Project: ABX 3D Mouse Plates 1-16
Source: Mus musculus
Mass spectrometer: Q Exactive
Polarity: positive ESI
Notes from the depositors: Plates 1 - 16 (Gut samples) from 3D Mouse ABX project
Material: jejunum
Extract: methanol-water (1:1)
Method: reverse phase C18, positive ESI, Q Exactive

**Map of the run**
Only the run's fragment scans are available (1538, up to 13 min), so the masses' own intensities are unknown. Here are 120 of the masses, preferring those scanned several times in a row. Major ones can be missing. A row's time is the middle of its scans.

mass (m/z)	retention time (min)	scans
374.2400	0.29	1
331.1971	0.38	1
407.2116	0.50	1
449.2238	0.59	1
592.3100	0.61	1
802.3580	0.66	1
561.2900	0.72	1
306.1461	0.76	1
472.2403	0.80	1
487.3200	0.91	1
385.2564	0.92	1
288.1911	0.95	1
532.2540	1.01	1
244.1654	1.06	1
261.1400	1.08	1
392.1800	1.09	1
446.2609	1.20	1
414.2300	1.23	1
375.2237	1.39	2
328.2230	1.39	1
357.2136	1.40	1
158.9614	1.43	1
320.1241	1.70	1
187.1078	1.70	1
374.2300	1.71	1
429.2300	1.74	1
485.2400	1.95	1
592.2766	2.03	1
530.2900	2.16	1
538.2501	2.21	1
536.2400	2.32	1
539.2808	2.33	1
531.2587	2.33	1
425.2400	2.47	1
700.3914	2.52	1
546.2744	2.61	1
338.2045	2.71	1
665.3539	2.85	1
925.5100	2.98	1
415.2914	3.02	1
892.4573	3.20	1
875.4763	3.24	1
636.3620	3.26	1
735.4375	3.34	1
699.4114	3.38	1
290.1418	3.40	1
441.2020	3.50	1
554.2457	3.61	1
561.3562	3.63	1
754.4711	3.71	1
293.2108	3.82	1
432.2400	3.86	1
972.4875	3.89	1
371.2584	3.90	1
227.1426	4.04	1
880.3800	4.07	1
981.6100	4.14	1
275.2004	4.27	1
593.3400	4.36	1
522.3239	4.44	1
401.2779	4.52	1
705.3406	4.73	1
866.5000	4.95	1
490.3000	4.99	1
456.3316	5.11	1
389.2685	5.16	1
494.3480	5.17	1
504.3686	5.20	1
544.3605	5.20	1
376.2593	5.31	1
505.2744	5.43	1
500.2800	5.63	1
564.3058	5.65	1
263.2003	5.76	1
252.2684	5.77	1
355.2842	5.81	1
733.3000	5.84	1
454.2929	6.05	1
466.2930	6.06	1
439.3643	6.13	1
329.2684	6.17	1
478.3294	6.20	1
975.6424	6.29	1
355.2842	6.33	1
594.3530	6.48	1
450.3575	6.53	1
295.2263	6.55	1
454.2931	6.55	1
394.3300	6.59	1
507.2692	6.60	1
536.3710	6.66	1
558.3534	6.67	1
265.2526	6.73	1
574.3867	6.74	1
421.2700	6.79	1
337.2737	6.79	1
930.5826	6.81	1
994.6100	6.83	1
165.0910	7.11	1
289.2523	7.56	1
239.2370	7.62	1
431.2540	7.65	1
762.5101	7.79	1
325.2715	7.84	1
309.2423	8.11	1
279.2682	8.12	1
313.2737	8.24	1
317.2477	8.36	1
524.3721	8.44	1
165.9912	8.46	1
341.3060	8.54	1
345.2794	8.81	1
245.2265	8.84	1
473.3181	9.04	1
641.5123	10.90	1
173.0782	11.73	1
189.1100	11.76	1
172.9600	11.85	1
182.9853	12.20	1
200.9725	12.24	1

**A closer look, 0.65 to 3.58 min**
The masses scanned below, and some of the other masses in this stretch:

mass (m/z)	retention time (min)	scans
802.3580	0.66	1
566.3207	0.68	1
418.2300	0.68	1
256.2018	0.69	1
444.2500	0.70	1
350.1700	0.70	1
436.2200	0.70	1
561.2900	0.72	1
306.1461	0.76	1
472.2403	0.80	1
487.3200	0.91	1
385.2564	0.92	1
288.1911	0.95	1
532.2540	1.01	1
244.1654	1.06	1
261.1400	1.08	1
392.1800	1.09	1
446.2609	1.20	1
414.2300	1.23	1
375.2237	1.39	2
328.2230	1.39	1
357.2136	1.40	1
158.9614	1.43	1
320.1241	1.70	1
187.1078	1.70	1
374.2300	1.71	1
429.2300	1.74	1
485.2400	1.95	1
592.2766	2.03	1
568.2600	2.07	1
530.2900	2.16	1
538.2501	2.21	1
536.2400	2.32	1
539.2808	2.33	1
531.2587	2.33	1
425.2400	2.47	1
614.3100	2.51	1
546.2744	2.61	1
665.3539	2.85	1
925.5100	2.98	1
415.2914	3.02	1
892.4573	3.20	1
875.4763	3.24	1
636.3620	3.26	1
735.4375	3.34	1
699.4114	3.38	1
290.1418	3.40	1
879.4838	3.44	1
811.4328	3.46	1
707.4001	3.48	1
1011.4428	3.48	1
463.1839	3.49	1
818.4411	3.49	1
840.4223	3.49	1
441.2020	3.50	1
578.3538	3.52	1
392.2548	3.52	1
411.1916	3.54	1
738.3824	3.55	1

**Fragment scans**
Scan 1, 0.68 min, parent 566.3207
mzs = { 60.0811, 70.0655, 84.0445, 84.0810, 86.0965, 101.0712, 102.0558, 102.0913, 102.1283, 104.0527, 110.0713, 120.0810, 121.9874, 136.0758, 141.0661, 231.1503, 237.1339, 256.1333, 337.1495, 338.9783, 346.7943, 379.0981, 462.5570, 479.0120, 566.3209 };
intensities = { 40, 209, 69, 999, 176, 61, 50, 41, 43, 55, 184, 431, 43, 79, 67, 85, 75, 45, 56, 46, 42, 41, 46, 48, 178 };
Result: Ion formula probably C28H50NNaO7P+. The call may need more than this one scan.
Peak assignments:
  60.0811: C3H10N+
  70.0655: C4H8N+
  84.0445: C4H6NO+
  84.0810: C5H10N+
  86.0965: C5H12N+
  102.0558: C4H8NO2+
  102.0913: C5H12NO+
  102.1283: C6H16N+
  120.0810: C8H10N+
  136.0758: C8H10NO+
  256.1333: C16H18NO2+
  566.3209: C28H50NNaO7P+ precursor

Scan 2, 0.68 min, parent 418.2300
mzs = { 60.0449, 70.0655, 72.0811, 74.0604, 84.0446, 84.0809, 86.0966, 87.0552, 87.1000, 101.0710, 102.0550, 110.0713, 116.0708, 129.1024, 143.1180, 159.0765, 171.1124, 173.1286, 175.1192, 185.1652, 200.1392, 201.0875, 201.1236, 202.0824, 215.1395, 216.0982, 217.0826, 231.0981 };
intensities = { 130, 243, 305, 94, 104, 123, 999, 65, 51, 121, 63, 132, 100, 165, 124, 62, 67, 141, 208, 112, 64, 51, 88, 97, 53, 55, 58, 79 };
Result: Ion formula probably C17H32N5O7+. This scan alone may not settle the call.
Peak assignments:
  60.0449: C2H6NO+
  70.0655: C4H8N+
  72.0811: C4H10N+
  74.0604: C3H8NO+
  84.0446: C4H6NO+
  84.0809: C5H10N+
  86.0966: C5H12N+
  87.0552: C3H7N2O+
  101.0710: C4H9N2O+
  102.0550: C4H8NO2+
  110.0713: C5H8N3+
  116.0708: C5H10NO2+
  129.1024: C6H13N2O+
  143.1180: C7H15N2O+
  159.0765: C6H11N2O3+
  171.1124: C8H15N2O2+
  173.1286: C8H17N2O2+
  175.1192: C6H15N4O2+
  185.1652: C10H21N2O+
  200.1392: C9H18N3O2+
  201.0875: C8H13N2O4+
  201.1236: C9H17N2O3+
  202.0824: C7H12N3O4+
  215.1395: C10H19N2O3+
  216.0982: C8H14N3O4+
  217.0826: C8H13N2O5+
  231.0981: C9H15N2O5+

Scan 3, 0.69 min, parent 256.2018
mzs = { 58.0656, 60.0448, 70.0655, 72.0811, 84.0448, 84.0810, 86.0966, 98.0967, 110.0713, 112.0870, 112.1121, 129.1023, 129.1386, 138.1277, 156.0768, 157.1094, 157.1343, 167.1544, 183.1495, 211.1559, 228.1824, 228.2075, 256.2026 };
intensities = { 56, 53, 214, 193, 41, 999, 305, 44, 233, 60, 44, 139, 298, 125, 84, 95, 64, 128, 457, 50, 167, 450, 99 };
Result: Ion formula probably C13H26N3O2+.
Peak assignments:
  58.0656: C3H8N+
  60.0448: C2H6NO+
  70.0655: C4H8N+
  72.0811: C4H10N+
  84.0448: C4H6NO+
  84.0810: C5H10N+
  86.0966: C5H12N+
  98.0967: C6H12N+
  110.0713: C5H8N3+
  112.0870: C5H10N3+
  112.1121: C7H14N+
  129.1023: C6H13N2O+
  129.1386: C7H17N2+
  138.1277: C9H16N+
  156.0768: C6H10N3O2+
  157.1343: C8H17N2O+ loss of C5H9NO
  167.1544: C10H19N2+ loss of C3H7NO2
  183.1495: C10H19N2O+ loss of C3H7NO
  228.2075: C12H26N3O+ loss of CO
  256.2026: C13H26N3O2+ precursor

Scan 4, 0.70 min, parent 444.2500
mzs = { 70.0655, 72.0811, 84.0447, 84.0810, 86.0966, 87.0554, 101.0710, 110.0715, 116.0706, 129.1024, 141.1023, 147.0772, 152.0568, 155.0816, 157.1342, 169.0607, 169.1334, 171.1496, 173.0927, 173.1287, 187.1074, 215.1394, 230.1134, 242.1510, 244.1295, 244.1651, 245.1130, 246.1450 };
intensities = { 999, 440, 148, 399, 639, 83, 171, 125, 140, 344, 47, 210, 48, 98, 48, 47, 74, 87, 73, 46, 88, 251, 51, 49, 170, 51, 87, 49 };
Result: By mass alone: 173.0927 C7H13N2O3+, 171.1496 C9H19N2O+, 169.1334 C9H17N2O+, 155.0816 C7H11N2O2+, 147.0772 C5H11N2O3+, 129.1024 C6H13N2O+, 116.0706 C5H10NO2+, 110.0715 C5H8N3+, 101.0710 C4H9N2O+, 87.0554 C3H7N2O+, 86.0966 C5H12N+, 84.0810 C5H10N+, 84.0447 C4H6NO+, 72.0811 C4H10N+, 70.0655 C4H8N+. Often a marker: 86.0966 (leucine or isoleucine immonium), 84.0810 (lysine or pipecolate immonium), 70.0655 (proline immonium); isomers are possible. Ranked ion formulas (unconfirmed): C24H34N3O5+ 0.23.

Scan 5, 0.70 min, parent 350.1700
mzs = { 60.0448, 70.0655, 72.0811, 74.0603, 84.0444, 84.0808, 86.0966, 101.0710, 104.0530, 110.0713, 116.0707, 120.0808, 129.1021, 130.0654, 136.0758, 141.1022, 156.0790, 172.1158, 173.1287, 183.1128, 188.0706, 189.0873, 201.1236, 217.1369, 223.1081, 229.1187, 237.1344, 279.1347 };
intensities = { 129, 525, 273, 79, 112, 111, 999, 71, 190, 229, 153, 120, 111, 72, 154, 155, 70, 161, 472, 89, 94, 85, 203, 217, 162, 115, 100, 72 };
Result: Ion formula probably C17H24N3O5+. This scan alone may not settle the call.
Possible structures for C17H23N3O5 [M+H]+ (probability):
  Pro-Tyr-Ala, CC(NC(=O)C(Cc1ccc(O)cc1)NC(=O)C1CCCN1)C(=O)O (35%)
  not listed (65%)
Peak assignments:
  60.0448: C2H6NO+
  70.0655: C4H8N+
  72.0811: C4H10N+
  74.0603: C3H8NO+
  84.0444: C4H6NO+
  84.0808: C5H10N+
  86.0966: C5H12N+
  101.0710: C4H9N2O+
  110.0713: C5H8N3+
  116.0707: C5H10NO2+
  120.0808: C8H10N+
  129.1021: C6H13N2O+
  130.0654: C9H8N+
  136.0758: C8H10NO+
  141.1022: C7H13N2O+
  173.1287: C8H17N2O2+
  183.1128: C9H15N2O2+
  188.0706: C11H10NO2+
  189.0873: C7H13N2O4+
  201.1236: C9H17N2O3+
  223.1081: C11H15N2O3+
  229.1187: C10H17N2O4+
  279.1347: C14H19N2O4+ loss of C3H5NO

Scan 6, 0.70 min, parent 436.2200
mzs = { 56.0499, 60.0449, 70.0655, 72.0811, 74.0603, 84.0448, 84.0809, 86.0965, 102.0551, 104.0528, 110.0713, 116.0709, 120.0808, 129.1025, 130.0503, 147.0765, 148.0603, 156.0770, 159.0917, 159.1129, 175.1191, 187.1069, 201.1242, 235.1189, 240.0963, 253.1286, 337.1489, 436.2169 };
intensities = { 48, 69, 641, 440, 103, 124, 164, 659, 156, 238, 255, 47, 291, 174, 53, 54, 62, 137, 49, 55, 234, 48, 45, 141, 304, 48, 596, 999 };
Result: By mass alone: 159.1129 C7H15N2O2+, 159.0917 C10H11N2+, 156.0770 C6H10N3O2+, 147.0765 C5H11N2O3+, 130.0503 C5H8NO3+, 129.1025 C6H13N2O+, 120.0808 C8H10N+, 116.0709 C5H10NO2+, 110.0713 C5H8N3+, 102.0551 C4H8NO2+, 86.0965 C5H12N+, 84.0809 C5H10N+, 84.0448 C4H6NO+, 74.0603 C3H8NO+, 72.0811 C4H10N+, 70.0655 C4H8N+, 60.0449 C2H6NO+, 56.0499 C3H6N+. Often a marker: 120.0808 (phenylalanine immonium), 110.0713 (histidine immonium), 86.0965 (leucine or isoleucine immonium); isomers are possible.

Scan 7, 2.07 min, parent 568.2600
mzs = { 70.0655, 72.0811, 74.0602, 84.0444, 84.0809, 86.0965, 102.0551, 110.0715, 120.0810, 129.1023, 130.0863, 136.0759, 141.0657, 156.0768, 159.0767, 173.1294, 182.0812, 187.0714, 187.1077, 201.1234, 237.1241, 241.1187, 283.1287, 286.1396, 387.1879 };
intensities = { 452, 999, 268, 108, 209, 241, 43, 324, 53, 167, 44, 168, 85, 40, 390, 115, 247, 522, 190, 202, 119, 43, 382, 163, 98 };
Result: Likely formula C25H37N5O10 ([M+H]+, ion C25H38N5O10+).
Possible structures for C25H37N5O10 [M+H]+ (probability):
  CC(C)C(NC(=O)C(CCC(=O)O)NC(=O)CN)C(=O)NC(C(=O)NC(Cc1ccc(O)cc1)C(=O)O)C(C)O (in silico) (11%)
  not listed (89%)
Peak assignments:
  70.0655: C4H8N+
  72.0811: C4H10N+
  74.0602: C3H8NO+
  84.0444: C4H6NO+
  84.0809: C5H10N+
  86.0965: C5H12N+
  102.0551: C4H8NO2+
  110.0715: C5H8N3+
  120.0810: C8H10N+
  129.1023: C6H13N2O+
  130.0863: C6H12NO2+
  136.0759: C8H10NO+
  141.0657: C6H9N2O2+
  156.0768: C6H10N3O2+
  159.0767: C6H11N2O3+
  173.1294: C8H17N2O2+
  182.0812: C9H12NO3+
  187.0714: C7H11N2O4+
  187.1077: C8H15N2O3+
  201.1234: C9H17N2O3+
  237.1241: C12H17N2O3+
  241.1187: C11H17N2O4+
  283.1287: C13H19N2O5+
  286.1396: C12H20N3O5+
  387.1879: C16H27N4O7+

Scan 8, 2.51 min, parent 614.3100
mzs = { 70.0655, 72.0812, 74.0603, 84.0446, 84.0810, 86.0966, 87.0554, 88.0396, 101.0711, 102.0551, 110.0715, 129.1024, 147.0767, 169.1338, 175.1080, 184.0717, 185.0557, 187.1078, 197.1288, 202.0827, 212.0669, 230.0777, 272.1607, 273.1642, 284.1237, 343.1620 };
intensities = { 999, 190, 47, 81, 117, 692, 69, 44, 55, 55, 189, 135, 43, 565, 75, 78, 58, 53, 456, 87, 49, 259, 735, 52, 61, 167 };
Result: By mass alone: 169.1338 C9H17N2O+, 129.1024 C6H13N2O+, 110.0715 C5H8N3+, 102.0551 C4H8NO2+, 101.0711 C4H9N2O+, 87.0554 C3H7N2O+, 86.0966 C5H12N+, 84.0810 C5H10N+, 84.0446 C4H6NO+, 72.0812 C4H10N+, 70.0655 C4H8N+. Often a marker: 110.0715 (histidine immonium), 70.0655 (proline immonium); isomers are possible.

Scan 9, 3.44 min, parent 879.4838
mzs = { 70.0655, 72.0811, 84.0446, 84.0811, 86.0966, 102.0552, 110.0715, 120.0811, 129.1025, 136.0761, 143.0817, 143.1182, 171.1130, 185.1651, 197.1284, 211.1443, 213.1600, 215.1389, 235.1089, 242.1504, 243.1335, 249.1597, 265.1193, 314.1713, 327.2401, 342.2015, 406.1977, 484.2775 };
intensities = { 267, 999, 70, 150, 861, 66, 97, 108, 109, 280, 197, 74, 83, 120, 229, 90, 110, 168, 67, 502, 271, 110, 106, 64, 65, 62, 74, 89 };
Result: Ion formula probably C41H67N8O13+.
Peak assignments:
  70.0655: C4H8N+
  72.0811: C4H10N+
  84.0446: C4H6NO+
  84.0811: C5H10N+
  86.0966: C5H12N+
  102.0552: C4H8NO2+
  110.0715: C5H8N3+
  120.0811: C8H10N+
  129.1025: C6H13N2O+
  136.0761: C8H10NO+
  143.0817: C6H11N2O2+
  143.1182: C7H15N2O+
  171.1130: C8H15N2O2+
  185.1651: C10H21N2O+
  197.1284: C10H17N2O2+
  211.1443: C11H19N2O2+
  213.1600: C11H21N2O2+
  215.1389: C10H19N2O3+
  235.1089: C12H15N2O3+
  242.1504: C11H20N3O3+
  243.1335: C11H19N2O4+
  249.1597: C14H21N2O2+
  314.1713: C14H24N3O5+
  327.2401: C16H31N4O3+

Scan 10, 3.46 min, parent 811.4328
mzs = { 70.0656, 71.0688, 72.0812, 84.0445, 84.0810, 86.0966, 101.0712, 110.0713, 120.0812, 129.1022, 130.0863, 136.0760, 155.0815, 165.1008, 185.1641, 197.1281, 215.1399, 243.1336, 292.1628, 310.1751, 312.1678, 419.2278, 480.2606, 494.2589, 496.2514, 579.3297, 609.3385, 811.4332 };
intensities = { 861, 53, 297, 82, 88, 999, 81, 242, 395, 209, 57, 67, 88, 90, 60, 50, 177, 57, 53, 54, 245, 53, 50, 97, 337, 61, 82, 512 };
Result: Likely formula C38H60N8O10 ([M+Na]+, ion C38H60N8NaO10+). Class: Polypeptides. This ion alone may not settle the call.
Peak assignments:
  70.0656: C4H8N+
  72.0812: C4H10N+
  84.0445: C4H6NO+
  84.0810: C5H10N+
  86.0966: C5H12N+
  101.0712: C4H9N2O+
  110.0713: C5H8N3+
  120.0812: C8H10N+
  129.1022: C6H13N2O+
  130.0863: C6H12NO2+
  136.0760: C8H10NO+
  155.0815: C7H11N2O2+
  165.1008: C7H14N2NaO+
  197.1281: C10H17N2O2+
  811.4332: C38H60N8NaO10+ precursor

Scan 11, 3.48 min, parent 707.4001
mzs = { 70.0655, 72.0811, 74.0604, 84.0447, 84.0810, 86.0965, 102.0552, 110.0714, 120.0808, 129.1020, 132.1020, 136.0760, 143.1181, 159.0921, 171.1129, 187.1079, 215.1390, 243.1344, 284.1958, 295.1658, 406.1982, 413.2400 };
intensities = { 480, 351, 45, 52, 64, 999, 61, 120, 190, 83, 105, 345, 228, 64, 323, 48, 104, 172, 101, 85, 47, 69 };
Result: By mass alone: 171.1129 C8H15N2O2+, 159.0921 C10H11N2+, 143.1181 C7H15N2O+, 136.0760 C8H10NO+, 132.1020 C6H14NO2+, 129.1020 C6H13N2O+, 120.0808 C8H10N+, 110.0714 C5H8N3+, 102.0552 C4H8NO2+, 86.0965 C5H12N+, 84.0810 C5H10N+, 84.0447 C4H6NO+, 72.0811 C4H10N+, 70.0655 C4H8N+. Often a marker: 136.0760 (tyrosine immonium), 120.0808 (phenylalanine immonium), 86.0965 (leucine or isoleucine immonium); isomers are possible.

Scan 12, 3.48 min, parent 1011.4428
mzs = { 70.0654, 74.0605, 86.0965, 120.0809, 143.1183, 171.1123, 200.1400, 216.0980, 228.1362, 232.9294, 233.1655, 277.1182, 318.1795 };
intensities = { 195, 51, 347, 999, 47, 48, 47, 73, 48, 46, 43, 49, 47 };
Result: By mass alone: 120.0809 C8H10N+, 86.0965 C5H12N+, 74.0605 C3H8NO+, 70.0654 C4H8N+. Often a marker: 120.0809 (phenylalanine immonium), 86.0965 (leucine or isoleucine immonium), 70.0654 (proline immonium); isomers are possible.

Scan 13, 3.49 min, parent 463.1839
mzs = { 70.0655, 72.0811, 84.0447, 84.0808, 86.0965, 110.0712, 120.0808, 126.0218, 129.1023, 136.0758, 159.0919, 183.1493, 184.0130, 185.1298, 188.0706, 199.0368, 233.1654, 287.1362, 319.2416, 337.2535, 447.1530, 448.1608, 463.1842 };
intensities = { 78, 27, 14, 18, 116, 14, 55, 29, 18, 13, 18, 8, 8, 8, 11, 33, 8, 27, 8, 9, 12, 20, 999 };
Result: Tentatively Diferuloyl putrescine, COc1cc(C=CC(=O)NCCCCNC(=O)C=Cc2ccc(O)c(OC)c2)ccc1O (C24H28N2O6, [M+Na]+).
Possible structures for C24H28N2O6 [M+Na]+ (probability):
  Diferuloyl putrescine, COc1cc(C=CC(=O)NCCCCNC(=O)C=Cc2ccc(O)c(OC)c2)ccc1O (65%)
  COc1ccc(C=CC(=O)NCCCCNC(=O)C=Cc2ccc(OC)c(O)c2)cc1O (5%)
  not listed (30%)
Peak assignments:
  70.0655: C4H8N+
  72.0811: C4H10N+
  84.0447: C4H6NO+
  84.0808: C5H10N+
  86.0965: C5H12N+
  120.0808: C8H10N+
  129.1023: C6H13N2O+
  136.0758: C8H10NO+
  159.0919: C10H11N2+
  183.1493: C10H19N2O+
  188.0706: C11H10NO2+
  199.0368: C10H8NaO3+
  233.1654: C14H21N2O+
  287.1362: C14H20N2NaO3+
  447.1530: C23H24N2NaO6+ loss of CH4
  448.1608: C23H25N2NaO6+•
  463.1842: C24H28N2NaO6+ precursor

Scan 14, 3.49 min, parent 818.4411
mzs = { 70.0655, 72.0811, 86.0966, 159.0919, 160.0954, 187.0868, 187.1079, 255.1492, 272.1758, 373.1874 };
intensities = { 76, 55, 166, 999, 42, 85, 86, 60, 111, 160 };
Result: Ion formula probably C38H60N9O11+.
Peak assignments:
  70.0655: C4H8N+
  72.0811: C4H10N+
  86.0966: C5H12N+
  159.0919: C10H11N2+
  187.0868: C11H11N2O+
  187.1079: C8H15N2O3+
  255.1492: C16H19N2O+
  272.1758: C16H22N3O+

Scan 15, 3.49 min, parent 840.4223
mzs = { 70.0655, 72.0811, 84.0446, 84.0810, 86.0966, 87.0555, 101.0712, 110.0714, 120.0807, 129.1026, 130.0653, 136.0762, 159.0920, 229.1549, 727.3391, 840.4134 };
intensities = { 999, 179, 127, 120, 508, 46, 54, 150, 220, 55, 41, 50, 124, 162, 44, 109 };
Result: Ion formula probably C38H59N9NaO11+. This ion alone may not settle the call.
Peak assignments:
  70.0655: C4H8N+
  72.0811: C4H10N+
  84.0446: C4H6NO+
  84.0810: C5H10N+
  86.0966: C5H12N+
  87.0555: C3H7N2O+
  101.0712: C4H9N2O+
  110.0714: C5H8N3+
  120.0807: C8H10N+
  129.1026: C6H13N2O+
  130.0653: C9H8N+
  136.0762: C8H10NO+
  159.0920: C10H11N2+
  229.1549: C11H21N2O3+

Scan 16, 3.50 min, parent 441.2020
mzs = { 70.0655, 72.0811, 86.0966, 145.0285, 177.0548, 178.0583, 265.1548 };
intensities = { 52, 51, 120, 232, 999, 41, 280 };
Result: Appears at about the same time as scan 13, and the two masses fit one molecule, C24H28N2O6, as [M+Na]+ there and [M+H]+ here. C24H28N2O6, [M+H]+: Diferuloyl putrescine or an isomer (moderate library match). COc1cc(C=CC(=O)NCCCCNC(=O)C=Cc2ccc(O)c(OC)c2)ccc1O.
Peak assignments:
  145.0285: C9H5O2+
  177.0548: C10H9O3+
  265.1548: C14H21N2O3+

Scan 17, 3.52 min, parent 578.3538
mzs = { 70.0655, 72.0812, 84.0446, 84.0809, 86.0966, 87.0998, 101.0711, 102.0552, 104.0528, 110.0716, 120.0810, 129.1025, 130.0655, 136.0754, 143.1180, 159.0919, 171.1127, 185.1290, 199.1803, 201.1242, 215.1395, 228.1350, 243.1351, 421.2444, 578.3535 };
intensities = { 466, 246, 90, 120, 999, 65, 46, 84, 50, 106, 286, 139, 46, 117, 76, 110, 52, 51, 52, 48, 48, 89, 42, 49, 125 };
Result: Likely formula C27H49N5O7 ([M+Na]+, ion C27H49N5NaO7+). This ion alone may not settle the call.
Peak assignments:
  70.0655: C4H8N+
  72.0812: C4H10N+
  84.0446: C4H6NO+
  84.0809: C5H10N+
  86.0966: C5H12N+
  101.0711: C4H9N2O+
  102.0552: C4H8NO2+
  110.0716: C5H8N3+
  120.0810: C8H10N+
  129.1025: C6H13N2O+
  130.0655: C9H8N+
  136.0754: C8H10NO+
  143.1180: C7H15N2O+
  159.0919: C10H11N2+
  171.1127: C8H15N2O2+
  185.1290: C9H17N2O2+
  199.1803: C11H23N2O+
  215.1395: C10H19N2O3+
  228.1350: C10H18N3O3+
  421.2444: C21H33N4O5+
  578.3535: C27H49N5NaO7+ precursor

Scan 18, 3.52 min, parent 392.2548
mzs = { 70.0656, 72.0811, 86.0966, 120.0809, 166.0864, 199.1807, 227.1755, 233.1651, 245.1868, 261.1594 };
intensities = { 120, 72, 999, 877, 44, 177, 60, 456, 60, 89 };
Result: Likely formula C21H33N3O4 ([M+H]+, ion C21H34N3O4+).
Possible structures for C21H33N3O4 [M+H]+ (probability):
  Ile-Phe-Ile, CCC(C)C(N)C(=O)NC(Cc1ccccc1)C(=O)NC(C(=O)O)C(C)CC (9%)
  Leu-Phe-Ile, CCC(C)C(NC(=O)C(Cc1ccccc1)NC(=O)C(N)CC(C)C)C(=O)O (7%)
  Leu-Phe-Leu, CC(C)CC(N)C(=O)NC(Cc1ccccc1)C(=O)NC(CC(C)C)C(=O)O (5%)
  Ile-Phe-Leu, CCC(C)C(N)C(=O)NC(Cc1ccccc1)C(=O)NC(CC(C)C)C(=O)O (3%)
  not listed (76%)
Peak assignments:
  70.0656: C4H8N+
  72.0811: C4H10N+
  86.0966: C5H12N+
  120.0809: C8H10N+
  166.0864: C9H12NO2+
  199.1807: C11H23N2O+
  227.1755: C12H23N2O2+
  233.1651: C14H21N2O+
  245.1868: C12H25N2O3+
  261.1594: C15H21N2O2+

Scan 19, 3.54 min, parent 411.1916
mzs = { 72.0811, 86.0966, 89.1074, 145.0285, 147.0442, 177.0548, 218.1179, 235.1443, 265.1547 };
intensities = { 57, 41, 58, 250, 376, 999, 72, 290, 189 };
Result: [M+H]+ of C23H26N2O5, probably COc1cc(C=CC(=O)NCCCCNC(=O)C=Cc2ccc(O)cc2)ccc1O. Class: Cinnamic acids and derivatives.
Possible structures for C23H26N2O5 [M+H]+ (probability):
  COc1cc(C=CC(=O)NCCCCNC(=O)C=Cc2ccc(O)cc2)ccc1O (73%)
  Coumaroyl feruloylputrescine, COc1cc(C=CC(=O)N(CCCCN)C(=O)C=Cc2ccc(O)cc2)ccc1O (4%)
  not listed (23%)
Peak assignments:
  72.0811: C4H10N+
  86.0966: C5H12N+
  89.1074: C4H13N2+
  145.0285: C9H5O2+
  147.0442: C9H7O2+ coumaroyl acylium
  177.0548: C10H9O3+ feruloyl acylium
  218.1179: C13H16NO2+ (piece *CCCCNC(=O)C=Cc1ccc(O)cc1)
  235.1443: C13H19N2O2+ (piece *NCCCCNC(=O)C=Cc1ccc(O)cc1)
  265.1547: C14H21N2O3+

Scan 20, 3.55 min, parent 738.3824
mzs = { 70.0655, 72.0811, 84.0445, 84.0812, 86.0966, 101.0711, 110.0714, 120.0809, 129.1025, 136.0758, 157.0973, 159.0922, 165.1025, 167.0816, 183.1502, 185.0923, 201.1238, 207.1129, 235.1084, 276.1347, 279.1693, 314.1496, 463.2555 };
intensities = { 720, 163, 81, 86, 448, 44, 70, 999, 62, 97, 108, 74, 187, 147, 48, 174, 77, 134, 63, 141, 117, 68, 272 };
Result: Likely formula C37H51N7O9 ([M+H]+, ion C37H52N7O9+).
Peak assignments:
  70.0655: C4H8N+
  72.0811: C4H10N+
  84.0445: C4H6NO+
  84.0812: C5H10N+
  86.0966: C5H12N+
  101.0711: C4H9N2O+
  110.0714: C5H8N3+
  120.0809: C8H10N+
  129.1025: C6H13N2O+
  136.0758: C8H10NO+
  157.0973: C7H13N2O2+
  159.0922: C10H11N2+
  165.1025: C9H13N2O+
  167.0816: C8H11N2O2+
  183.1502: C10H19N2O+
  185.0923: C8H13N2O3+
  201.1238: C9H17N2O3+
  207.1129: C11H15N2O2+
  235.1084: C12H15N2O3+
  276.1347: C14H18N3O3+
  279.1693: C13H21N5O2+•
  314.1496: C17H20N3O3+
  463.2555: C23H35N4O6+

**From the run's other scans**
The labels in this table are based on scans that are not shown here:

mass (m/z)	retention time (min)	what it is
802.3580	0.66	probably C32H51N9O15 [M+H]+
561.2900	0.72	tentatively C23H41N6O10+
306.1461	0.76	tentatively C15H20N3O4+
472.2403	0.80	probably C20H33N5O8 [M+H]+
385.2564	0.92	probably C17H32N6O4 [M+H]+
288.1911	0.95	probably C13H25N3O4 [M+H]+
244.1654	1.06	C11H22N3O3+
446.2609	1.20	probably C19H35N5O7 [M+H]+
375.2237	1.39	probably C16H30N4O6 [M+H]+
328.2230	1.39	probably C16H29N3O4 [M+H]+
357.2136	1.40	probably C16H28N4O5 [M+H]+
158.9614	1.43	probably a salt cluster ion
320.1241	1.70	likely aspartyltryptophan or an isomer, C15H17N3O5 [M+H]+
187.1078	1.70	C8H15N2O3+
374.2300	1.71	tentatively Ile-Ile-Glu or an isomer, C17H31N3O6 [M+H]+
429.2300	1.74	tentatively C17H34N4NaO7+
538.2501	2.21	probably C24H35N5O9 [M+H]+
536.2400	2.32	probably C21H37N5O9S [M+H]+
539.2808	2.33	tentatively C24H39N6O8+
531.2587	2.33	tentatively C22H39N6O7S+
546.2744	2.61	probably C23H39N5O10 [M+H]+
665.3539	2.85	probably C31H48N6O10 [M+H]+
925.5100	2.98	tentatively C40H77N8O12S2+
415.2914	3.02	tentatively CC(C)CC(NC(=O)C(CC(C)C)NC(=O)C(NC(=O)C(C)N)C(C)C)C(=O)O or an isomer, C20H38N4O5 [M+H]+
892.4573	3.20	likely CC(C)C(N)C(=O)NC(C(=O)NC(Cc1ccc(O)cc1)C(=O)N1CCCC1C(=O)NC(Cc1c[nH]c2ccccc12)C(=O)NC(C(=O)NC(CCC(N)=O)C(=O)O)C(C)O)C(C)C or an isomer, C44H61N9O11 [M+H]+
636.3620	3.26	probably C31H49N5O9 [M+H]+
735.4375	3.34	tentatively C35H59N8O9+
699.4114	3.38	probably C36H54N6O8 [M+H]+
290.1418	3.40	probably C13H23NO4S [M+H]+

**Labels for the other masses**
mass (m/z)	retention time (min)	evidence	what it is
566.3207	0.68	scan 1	tentatively C28H50NNaO7P+
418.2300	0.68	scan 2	tentatively C17H32N5O7+
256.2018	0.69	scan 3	tentatively C13H26N3O2+
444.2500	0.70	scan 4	unlabelled
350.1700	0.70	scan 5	tentatively C17H24N3O5+
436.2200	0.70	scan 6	unlabelled
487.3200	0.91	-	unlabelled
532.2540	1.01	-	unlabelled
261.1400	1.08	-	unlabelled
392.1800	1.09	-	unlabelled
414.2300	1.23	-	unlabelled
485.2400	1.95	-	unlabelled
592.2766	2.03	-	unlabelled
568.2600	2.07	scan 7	probably C25H37N5O10 [M+H]+
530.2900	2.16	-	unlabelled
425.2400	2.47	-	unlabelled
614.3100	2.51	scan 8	unlabelled
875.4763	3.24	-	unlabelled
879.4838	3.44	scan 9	tentatively C41H67N8O13+
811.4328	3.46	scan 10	probably C38H60N8O10 [M+Na]+
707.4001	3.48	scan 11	unlabelled
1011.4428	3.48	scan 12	unlabelled
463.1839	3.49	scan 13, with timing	probably [M+Na]+ of the molecule that gives 441.2020 (tentatively Diferuloyl putrescine or an isomer)
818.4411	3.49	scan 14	tentatively C38H60N9O11+
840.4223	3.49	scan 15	tentatively C38H59N9NaO11+
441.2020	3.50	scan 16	tentatively Diferuloyl putrescine or an isomer, C24H28N2O6 [M+H]+
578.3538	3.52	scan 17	probably C27H49N5O7 [M+Na]+
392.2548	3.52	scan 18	probably C21H33N3O4 [M+H]+
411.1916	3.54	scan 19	likely COc1cc(C=CC(=O)NCCCCNC(=O)C=Cc2ccc(O)cc2)ccc1O, C23H26N2O5 [M+H]+
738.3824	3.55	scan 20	probably C37H51N7O9 [M+H]+

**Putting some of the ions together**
- At 3.50 min, 2 masses probably come from one molecule, tentatively Diferuloyl putrescine or an isomer (C24H28N2O6): 441.2020 [M+H]+ and 463.1839 [M+Na]+.